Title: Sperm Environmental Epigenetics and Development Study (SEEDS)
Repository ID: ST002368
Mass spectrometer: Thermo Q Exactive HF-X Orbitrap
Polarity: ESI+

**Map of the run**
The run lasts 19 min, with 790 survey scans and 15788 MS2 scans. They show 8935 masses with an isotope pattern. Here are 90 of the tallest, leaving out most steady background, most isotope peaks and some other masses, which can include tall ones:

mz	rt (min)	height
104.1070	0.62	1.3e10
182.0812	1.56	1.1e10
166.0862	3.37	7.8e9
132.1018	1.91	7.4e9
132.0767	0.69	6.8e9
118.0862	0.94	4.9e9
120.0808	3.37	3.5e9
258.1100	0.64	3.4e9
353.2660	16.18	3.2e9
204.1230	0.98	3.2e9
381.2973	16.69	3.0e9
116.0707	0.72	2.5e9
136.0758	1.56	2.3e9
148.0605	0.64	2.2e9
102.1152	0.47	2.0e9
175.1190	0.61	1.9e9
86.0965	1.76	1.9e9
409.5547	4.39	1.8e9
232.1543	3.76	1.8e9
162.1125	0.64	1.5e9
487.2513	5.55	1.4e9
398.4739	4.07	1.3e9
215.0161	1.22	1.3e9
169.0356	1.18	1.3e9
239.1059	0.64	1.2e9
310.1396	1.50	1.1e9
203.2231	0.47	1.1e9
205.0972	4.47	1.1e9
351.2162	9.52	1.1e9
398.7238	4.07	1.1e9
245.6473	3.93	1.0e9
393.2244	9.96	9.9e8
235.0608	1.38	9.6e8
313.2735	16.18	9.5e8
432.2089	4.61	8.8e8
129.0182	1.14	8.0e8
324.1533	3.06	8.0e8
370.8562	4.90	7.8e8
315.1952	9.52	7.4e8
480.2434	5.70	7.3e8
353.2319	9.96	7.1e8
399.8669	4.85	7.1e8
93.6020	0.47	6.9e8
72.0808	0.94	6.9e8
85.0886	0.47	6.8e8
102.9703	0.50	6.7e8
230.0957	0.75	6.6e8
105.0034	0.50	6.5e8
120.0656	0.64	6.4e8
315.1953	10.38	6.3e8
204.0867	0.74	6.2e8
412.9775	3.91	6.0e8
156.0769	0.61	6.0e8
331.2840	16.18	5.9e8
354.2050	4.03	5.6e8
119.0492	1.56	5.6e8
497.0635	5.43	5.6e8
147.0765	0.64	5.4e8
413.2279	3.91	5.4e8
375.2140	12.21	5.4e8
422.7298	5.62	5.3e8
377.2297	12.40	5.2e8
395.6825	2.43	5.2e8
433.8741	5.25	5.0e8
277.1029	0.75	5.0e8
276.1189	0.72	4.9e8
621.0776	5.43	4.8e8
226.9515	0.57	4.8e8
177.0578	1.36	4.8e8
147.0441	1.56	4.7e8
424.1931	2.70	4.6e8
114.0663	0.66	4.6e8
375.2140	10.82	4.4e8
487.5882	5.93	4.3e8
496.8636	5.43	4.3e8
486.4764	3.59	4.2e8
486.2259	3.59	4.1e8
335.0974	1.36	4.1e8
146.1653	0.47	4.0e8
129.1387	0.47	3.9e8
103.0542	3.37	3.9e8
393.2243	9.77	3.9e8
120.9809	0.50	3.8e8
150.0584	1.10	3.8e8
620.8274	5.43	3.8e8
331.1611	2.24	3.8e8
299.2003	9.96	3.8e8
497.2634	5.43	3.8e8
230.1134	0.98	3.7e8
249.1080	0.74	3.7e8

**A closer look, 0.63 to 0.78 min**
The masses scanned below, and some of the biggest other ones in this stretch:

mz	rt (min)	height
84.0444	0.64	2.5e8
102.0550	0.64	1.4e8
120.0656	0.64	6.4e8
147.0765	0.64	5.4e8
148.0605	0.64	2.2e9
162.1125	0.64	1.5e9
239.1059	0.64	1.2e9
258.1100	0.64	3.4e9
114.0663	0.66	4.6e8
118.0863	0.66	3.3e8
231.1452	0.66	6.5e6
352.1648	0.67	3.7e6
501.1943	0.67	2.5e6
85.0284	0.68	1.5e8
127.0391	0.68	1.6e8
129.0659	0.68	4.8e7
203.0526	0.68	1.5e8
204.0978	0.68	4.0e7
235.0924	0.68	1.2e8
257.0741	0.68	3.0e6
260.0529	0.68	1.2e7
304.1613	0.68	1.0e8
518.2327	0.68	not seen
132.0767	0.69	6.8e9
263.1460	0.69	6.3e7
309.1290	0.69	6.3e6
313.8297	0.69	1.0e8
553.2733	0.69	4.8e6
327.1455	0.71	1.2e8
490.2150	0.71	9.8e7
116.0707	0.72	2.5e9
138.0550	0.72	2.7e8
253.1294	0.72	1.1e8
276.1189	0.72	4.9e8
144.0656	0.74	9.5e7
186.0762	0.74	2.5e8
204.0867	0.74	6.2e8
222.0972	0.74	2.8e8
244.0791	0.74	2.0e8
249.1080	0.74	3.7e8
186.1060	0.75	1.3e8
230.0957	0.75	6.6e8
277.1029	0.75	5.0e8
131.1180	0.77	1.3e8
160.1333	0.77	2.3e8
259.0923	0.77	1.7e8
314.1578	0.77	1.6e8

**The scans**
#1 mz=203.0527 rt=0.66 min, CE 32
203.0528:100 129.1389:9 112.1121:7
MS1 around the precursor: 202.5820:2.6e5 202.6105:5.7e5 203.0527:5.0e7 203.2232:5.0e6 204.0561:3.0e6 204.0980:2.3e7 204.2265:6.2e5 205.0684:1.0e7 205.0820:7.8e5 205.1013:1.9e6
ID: Ion formula probably C6H12NaO6+. This scan alone may not settle the call.

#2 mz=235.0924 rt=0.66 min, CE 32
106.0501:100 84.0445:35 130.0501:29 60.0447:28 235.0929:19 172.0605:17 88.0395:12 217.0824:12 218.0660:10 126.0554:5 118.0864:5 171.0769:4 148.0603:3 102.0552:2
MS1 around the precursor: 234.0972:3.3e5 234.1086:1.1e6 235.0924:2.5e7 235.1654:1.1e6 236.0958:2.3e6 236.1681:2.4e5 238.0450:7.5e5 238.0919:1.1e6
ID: [M+H]+ of C8H14N2O6, probably NC(CCC(=O)NC(CO)C(=O)O)C(=O)O. Class: Carboxylic acids and derivatives.
Peak formulas, by exact mass: 60.0447 C2H6NO+ | 84.0445 C4H6NO+ | 88.0395 C3H6NO2+ | 106.0501 C3H8NO3+ | 118.0864 C5H12NO2+ | 126.0554 C6H8NO2+ | 130.0501 C5H8NO3+ (*C(=O)CCC(N)C(=O)O) | 172.0605 C7H10NO4+ | 217.0824 C8H13N2O5+ | 218.0660 C8H12NO6+ | 235.0929 C8H15N2O6+ (precursor)
Structure candidates for C8H14N2O6 [M+H]+, most likely first: NC(CCC(=O)NC(CO)C(=O)O)C(=O)O: 77% | not listed: 23%

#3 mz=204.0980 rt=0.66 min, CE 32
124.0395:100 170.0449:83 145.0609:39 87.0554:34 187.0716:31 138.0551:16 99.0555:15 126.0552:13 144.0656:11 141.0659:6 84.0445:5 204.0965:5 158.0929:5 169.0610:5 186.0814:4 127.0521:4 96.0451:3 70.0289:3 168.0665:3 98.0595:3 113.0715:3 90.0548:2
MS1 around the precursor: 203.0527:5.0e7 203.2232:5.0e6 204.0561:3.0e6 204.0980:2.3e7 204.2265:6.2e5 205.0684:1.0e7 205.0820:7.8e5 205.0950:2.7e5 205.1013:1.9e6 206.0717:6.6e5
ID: Ion C7H14N3O4+, likely [M+H]+ of C7H13N3O4; structure open.
Peak formulas, by exact mass: 84.0445 C4H6NO+ | 87.0554 C3H7N2O+ | 99.0555 C4H7N2O+ | 124.0395 C6H6NO2+ | 126.0552 C6H8NO2+ | 141.0659 C6H9N2O2+ | 144.0656 C6H10NO3+ | 145.0609 C5H9N2O3+ | 158.0929 C6H12N3O2+ | 169.0610 C7H9N2O3+ | 187.0716 C7H11N2O4+ | 204.0965 C7H14N3O4+ (precursor)
Structure candidates for C7H13N3O4 [M+H]+, most likely first: Asn-Ala, CC(NC(=O)C(N)CC(N)=O)C(=O)O: 54% | not listed: 46%

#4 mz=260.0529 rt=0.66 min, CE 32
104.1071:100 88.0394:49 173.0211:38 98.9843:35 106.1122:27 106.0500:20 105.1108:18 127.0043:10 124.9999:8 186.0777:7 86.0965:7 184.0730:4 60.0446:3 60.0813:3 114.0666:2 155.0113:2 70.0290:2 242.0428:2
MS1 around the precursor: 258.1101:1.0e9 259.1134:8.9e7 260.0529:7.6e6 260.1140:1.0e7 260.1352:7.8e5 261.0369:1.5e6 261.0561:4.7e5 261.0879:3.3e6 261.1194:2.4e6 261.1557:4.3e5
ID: [M+H]+ of C6H14NO8P, probably glycero-3-phosphoserine, NC(COP(=O)(O)OCC(O)CO)C(=O)O. Class: Glycerophospholipids. The spectrum may be mixed.
Peak formulas, by exact mass: 86.0965 C5H12N+ | 88.0394 C3H6NO2+ | 98.9843 H4O4P+ | 104.1071 C5H14NO+ | 106.0500 C3H8NO3+ | 124.9999 C2H6O4P+ | 173.0211 C3H10O6P+
Structure candidates for C6H14NO8P [M+H]+, most likely first: glycero-3-phosphoserine, NC(COP(=O)(O)OCC(O)CO)C(=O)O: 74% | NC(COP(=O)(O)OC(CO)CO)C(=O)O: 5% | not listed: 21%

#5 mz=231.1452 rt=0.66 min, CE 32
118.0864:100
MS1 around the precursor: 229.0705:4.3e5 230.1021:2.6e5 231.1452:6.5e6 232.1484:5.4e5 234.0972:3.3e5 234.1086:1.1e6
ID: Ion formula C9H19N4O3+; adduct and structure open. This scan alone may not settle the call.
Peak formulas, by exact mass: 118.0864 C5H12NO2+

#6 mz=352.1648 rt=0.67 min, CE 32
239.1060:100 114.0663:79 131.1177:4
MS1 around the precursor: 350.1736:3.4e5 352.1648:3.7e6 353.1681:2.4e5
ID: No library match. Tentative formulas, best first: C20H22N3O3+ 0.16. Fragments with one fitting formula: 114.0663 C4H8N3O+.

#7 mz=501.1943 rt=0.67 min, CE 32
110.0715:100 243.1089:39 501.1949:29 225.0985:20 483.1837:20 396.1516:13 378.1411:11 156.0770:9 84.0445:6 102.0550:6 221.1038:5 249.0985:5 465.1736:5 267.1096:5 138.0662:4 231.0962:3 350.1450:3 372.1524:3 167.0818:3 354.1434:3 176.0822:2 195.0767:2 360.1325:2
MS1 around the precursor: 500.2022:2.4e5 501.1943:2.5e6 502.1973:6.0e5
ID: Ion C19H29N6O10+, likely [M+H]+ of C19H28N6O10; structure open. Class: Polypeptides.
Peak formulas, by exact mass: 84.0445 C4H6NO+ | 102.0550 C4H8NO2+ | 110.0715 C5H8N3+ | 156.0770 C6H10N3O2+ | 221.1038 C10H13N4O2+ | 225.0985 C9H13N4O3+ | 243.1089 C9H15N4O4+ | 249.0985 C11H13N4O3+ | 267.1096 C11H15N4O4+ | 396.1516 C16H22N5O7+ | 465.1736 C19H25N6O8+ | 483.1837 C19H27N6O9+ | 501.1949 C19H29N6O10+ (precursor)

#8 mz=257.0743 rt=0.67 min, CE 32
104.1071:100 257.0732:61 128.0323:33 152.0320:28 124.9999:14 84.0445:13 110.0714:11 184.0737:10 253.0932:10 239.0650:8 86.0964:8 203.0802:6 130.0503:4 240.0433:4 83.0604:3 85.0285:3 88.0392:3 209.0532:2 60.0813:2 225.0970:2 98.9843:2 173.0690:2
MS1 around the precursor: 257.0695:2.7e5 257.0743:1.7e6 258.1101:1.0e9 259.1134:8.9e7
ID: Elutes with scan 2, and the two masses fit one molecule, C8H14N2O6, as [M+H]+ there and [M+Na]+ here. Going by this scan only: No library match. No formula scored well. Neutral losses: C5H7NO3 to 128.0323. Fragments with one fitting formula: 110.0714 C5H8N3+, 84.0445 C4H6NO+.

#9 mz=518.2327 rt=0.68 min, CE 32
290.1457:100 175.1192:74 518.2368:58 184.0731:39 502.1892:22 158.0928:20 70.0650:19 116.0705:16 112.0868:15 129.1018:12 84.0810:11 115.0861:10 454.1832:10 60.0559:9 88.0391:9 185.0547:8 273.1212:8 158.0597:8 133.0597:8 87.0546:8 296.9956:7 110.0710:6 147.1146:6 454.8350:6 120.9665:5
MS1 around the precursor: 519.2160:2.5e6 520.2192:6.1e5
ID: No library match. No formula scored well. Fragments with one fitting formula: 158.0928 C6H12N3O2+, 116.0705 C5H10NO2+, 115.0861 C5H11N2O+, 112.0868 C5H10N3+, 110.0710 C5H8N3+, 88.0391 C3H6NO2+, 84.0810 C5H10N+, 70.0650 C4H8N+.

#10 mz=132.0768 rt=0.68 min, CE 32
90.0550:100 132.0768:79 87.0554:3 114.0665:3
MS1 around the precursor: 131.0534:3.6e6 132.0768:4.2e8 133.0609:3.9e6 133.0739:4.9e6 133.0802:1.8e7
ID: [M+H]+ of C4H9N3O2, probably Creatine, CN(CC(=O)O)C(=N)N.
Peak formulas, by exact mass: 90.0550 C3H8NO2+ | 132.0768 C4H10N3O2+ (precursor)
Structure candidates for C4H9N3O2 [M+H]+, most likely first: Creatine, CN(CC(=O)O)C(=N)N: 86% | not listed: 14%

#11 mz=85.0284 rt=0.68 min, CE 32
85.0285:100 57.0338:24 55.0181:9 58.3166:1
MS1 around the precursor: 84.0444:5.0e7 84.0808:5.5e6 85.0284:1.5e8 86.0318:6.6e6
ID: Ion formula C4H5O2+; adduct and structure open. Possibly formed in the source.
Peak formulas, by exact mass: 55.0181 C3H3O+ | 57.0338 C3H5O+ | 85.0285 C4H5O2+ (precursor)

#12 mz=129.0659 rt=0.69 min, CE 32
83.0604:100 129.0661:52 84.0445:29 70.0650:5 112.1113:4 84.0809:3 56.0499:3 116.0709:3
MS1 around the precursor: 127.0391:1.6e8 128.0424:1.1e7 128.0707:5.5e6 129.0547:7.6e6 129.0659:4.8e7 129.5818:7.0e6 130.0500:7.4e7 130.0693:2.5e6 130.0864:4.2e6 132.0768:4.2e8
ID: Ion formula C5H9N2O2+; adduct and structure open. Class: Carboxylic acids and derivatives.
Peak formulas, by exact mass: 70.0650 C4H8N+ | 83.0604 C4H7N2+ | 84.0445 C4H6NO+ | 129.0661 C5H9N2O2+ (precursor)

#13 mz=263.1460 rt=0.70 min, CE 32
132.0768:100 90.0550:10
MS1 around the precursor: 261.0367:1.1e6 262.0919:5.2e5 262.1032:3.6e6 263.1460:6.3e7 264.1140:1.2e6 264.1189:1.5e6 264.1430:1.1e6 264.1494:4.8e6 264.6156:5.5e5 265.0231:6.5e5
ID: Elutes with scan 10, and together they fit one molecule, C4H9N3O2, as [M+H]+ there and [2M+H]+ here. The ion is then C8H19N6O4+.
Peak formulas, by exact mass: 90.0550 C3H8NO2+ | 132.0768 C4H10N3O2+

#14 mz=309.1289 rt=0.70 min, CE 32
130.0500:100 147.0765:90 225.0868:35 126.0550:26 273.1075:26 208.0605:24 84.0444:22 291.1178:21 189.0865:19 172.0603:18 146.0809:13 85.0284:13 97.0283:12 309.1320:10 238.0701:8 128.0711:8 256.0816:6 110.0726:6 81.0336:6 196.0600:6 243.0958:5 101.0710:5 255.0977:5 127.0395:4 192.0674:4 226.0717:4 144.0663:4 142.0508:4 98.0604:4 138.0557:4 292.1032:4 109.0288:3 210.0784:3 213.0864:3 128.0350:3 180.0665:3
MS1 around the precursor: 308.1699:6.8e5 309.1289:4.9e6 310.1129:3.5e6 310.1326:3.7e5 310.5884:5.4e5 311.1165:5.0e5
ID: Ion C11H21N2O8+, likely [M+H]+ of C11H20N2O8; structure open. Class: Carboxylic acids and derivatives.
Peak formulas, by exact mass: 81.0336 C5H5O+ | 84.0444 C4H6NO+ | 85.0284 C4H5O2+ | 97.0283 C5H5O2+ | 101.0710 C4H9N2O+ | 126.0550 C6H8NO2+ | 127.0395 C6H7O3+ | 128.0711 C6H10NO2+ | 130.0500 C5H8NO3+ | 144.0663 C6H10NO3+ | 146.0809 C6H12NO3+ | 147.0765 C5H11N2O3+ | 172.0603 C7H10NO4+ | 189.0865 C7H13N2O4+ | 196.0600 C9H10NO4+ | 208.0605 C10H10NO4+ | 225.0868 C10H13N2O4+ | 226.0717 C10H12NO5+ | 255.0977 C11H15N2O5+ | 256.0816 C11H14NO6+ | 273.1075 C11H17N2O6+ | 291.1178 C11H19N2O7+ | 309.1320 C11H21N2O8+ (precursor)
Structure candidates for C11H20N2O8 [M+H]+, most likely first: NC(=O)CCC(NCC1(O)OCC(O)C(O)C1O)C(=O)O: 12% | NC(=O)CCC(NCC(=O)C(O)C(O)C(O)CO)C(=O)O: 10% | NC(=O)CCC(NC(C=O)C(O)C(O)C(O)CO)C(=O)O (in silico): 9% | NC(=O)CCC(NC1OC(CO)C(O)C(O)C1O)C(=O)O: 5% | not listed: 64%

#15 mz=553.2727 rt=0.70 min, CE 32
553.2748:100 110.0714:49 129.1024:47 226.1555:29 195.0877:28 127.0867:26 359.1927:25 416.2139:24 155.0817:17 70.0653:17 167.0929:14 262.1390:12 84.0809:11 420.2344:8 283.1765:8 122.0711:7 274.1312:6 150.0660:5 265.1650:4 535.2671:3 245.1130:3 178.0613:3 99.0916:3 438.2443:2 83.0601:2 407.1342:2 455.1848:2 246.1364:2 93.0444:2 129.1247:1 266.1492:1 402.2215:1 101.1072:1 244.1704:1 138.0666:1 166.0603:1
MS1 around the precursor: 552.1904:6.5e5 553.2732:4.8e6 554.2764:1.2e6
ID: Ion C23H37N8O8+, likely [M+H]+ of C23H36N8O8; structure open. Class: Polypeptides.
Peak formulas, by exact mass: 70.0653 C4H8N+ | 84.0809 C5H10N+ | 99.0916 C5H11N2+ | 110.0714 C5H8N3+ | 122.0711 C6H8N3+ | 127.0867 C6H11N2O+ | 129.1024 C6H13N2O+ | 150.0660 C7H8N3O+ | 155.0817 C7H11N2O2+ | 167.0929 C7H11N4O+ | 178.0613 C8H8N3O2+ | 195.0877 C8H11N4O2+ | 226.1555 C11H20N3O2+ | 245.1130 C10H17N2O5+ | 265.1650 C12H25O6+ | 274.1312 C15H18N2O3+• | 283.1765 C13H23N4O3+ | 359.1927 C15H27N4O6+ | 416.2139 C17H30N5O7+ | 553.2748 C23H37N8O8+ (precursor)

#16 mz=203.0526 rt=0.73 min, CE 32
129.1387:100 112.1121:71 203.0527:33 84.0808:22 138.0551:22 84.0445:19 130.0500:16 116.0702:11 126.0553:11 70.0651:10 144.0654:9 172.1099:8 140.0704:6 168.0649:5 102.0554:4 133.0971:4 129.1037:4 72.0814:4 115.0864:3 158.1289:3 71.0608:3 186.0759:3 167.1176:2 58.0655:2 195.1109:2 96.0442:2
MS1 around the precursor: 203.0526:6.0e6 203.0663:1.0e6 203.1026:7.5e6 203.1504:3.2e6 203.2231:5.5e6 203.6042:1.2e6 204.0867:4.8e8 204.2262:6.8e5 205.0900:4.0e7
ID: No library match. No formula scored well. Fragments with one fitting formula: 138.0551 C7H8NO2+, 130.0500 C5H8NO3+, 126.0553 C6H8NO2+, 84.0445 C4H6NO+. The spectrum may be mixed.

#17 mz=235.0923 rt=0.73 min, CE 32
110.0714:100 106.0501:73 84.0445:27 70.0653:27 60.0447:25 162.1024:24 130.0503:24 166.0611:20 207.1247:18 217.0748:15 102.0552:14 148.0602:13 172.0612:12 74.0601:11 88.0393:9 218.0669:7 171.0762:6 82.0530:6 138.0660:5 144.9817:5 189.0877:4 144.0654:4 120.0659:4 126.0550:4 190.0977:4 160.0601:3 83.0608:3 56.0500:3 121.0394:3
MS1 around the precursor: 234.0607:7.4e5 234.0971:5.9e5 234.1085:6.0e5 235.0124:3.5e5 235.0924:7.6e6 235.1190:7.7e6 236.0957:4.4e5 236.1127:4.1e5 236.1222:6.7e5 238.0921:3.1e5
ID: Ion C8H15N2O6+, likely [M+H]+ of C8H14N2O6; structure open. The spectrum may be mixed.
Peak formulas, by exact mass: 60.0447 C2H6NO+ | 70.0653 C4H8N+ | 74.0601 C3H8NO+ | 84.0445 C4H6NO+ | 88.0393 C3H6NO2+ | 102.0552 C4H8NO2+ | 106.0501 C3H8NO3+ | 130.0503 C5H8NO3+ | 144.0654 C6H10NO3+ | 148.0602 C5H10NO4+ | 171.0762 C7H11N2O3+ | 172.0612 C7H10NO4+ | 189.0877 C7H13N2O4+ | 218.0669 C8H12NO6+
Structure candidates for C8H14N2O6 [M+H]+, most likely first: NC(CCC(=O)NC(CO)C(=O)O)C(=O)O: 43% | H-glu-ser-oh, NC(CCC(=O)O)C(=O)NC(CO)C(=O)O: 5% | not listed: 52%

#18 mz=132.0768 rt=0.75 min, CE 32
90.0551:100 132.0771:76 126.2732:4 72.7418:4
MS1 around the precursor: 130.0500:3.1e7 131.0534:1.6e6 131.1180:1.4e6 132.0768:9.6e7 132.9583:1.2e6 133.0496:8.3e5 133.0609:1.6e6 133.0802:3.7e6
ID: Ion C4H10N3O2+, likely [M+H]+ of C4H9N3O2; structure open. Class: Carboxylic acids and derivatives. This scan alone may not settle the call.
Peak formulas, by exact mass: 90.0551 C3H8NO2+ | 132.0771 C4H10N3O2+ (precursor)
Structure candidates for C4H9N3O2 [M+H]+, most likely first: Creatine, CN(CC(=O)O)C(=N)N: 32% | 2-carbamimidamidopropanoic acid, CC(NC(=N)N)C(=O)O: 3% | not listed: 65%

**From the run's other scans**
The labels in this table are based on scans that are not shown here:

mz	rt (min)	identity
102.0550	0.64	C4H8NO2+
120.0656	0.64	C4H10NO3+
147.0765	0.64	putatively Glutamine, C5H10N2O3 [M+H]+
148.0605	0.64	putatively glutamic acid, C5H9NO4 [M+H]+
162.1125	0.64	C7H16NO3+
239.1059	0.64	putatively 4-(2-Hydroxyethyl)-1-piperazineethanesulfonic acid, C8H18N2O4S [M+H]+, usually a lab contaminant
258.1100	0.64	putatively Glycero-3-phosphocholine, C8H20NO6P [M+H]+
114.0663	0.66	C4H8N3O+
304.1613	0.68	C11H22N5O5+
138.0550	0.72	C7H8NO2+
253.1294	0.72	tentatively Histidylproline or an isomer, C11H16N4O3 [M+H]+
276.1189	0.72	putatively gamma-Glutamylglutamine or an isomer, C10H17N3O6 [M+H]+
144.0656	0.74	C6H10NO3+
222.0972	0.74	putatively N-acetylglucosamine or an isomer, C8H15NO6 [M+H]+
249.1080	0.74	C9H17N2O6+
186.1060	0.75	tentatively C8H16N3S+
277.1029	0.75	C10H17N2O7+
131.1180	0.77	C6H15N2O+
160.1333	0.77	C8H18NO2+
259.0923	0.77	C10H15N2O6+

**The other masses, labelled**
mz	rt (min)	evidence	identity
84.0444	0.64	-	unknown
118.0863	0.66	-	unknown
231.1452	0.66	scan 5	probably C9H19N4O3+
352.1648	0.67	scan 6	unknown
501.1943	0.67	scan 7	probably C19H28N6O10 [M+H]+
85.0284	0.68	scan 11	C4H5O2+
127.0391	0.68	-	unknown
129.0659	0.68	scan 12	C5H9N2O2+
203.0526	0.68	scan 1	tentatively C6H12NaO6+
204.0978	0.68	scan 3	probably C7H13N3O4 [M+H]+
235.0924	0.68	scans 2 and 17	likely NC(CCC(=O)NC(CO)C(=O)O)C(=O)O, C8H14N2O6 [M+H]+
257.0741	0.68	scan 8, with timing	probably [M+Na]+ of the molecule that gives 235.0924 (likely NC(CCC(=O)NC(CO)C(=O)O)C(=O)O)
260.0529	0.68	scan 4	likely glycero-3-phosphoserine, C6H14NO8P [M+H]+ (the spectrum may be mixed)
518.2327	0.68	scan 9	unknown
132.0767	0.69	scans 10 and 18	likely Creatine, C4H9N3O2 [M+H]+
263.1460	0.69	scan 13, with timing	probably [2M+H]+ of the molecule that gives 132.0767 (likely Creatine)
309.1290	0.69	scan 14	probably C11H20N2O8 [M+H]+
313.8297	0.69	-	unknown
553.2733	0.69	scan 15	probably C23H36N8O8 [M+H]+
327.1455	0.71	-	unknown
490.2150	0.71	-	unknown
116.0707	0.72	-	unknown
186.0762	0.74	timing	probably [M+H-2H2O]+ of the molecule that gives 222.0972 (putatively N-acetylglucosamine or an isomer)
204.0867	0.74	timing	probably [M+H-H2O]+ of the molecule that gives 222.0972 (putatively N-acetylglucosamine or an isomer)
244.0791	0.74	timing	probably [M+Na]+ of the molecule that gives 222.0972 (putatively N-acetylglucosamine or an isomer)
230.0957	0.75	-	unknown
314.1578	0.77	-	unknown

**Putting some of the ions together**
- At 0.68 min, 2 masses probably come from one molecule, likely NC(CCC(=O)NC(CO)C(=O)O)C(=O)O (C8H14N2O6): 235.0924 [M+H]+ and 257.0741 [M+Na]+.
- At 0.69 min, 2 masses probably come from one molecule, likely Creatine (C4H9N3O2): 132.0767 [M+H]+ and 263.1460 [2M+H]+.
- At 0.74 min, 4 masses probably come from one molecule, putatively N-acetylglucosamine or an isomer (C8H15NO6): 222.0972 [M+H]+, 244.0791 [M+Na]+, 204.0867 [M+H-H2O]+ and 186.0762 [M+H-2H2O]+.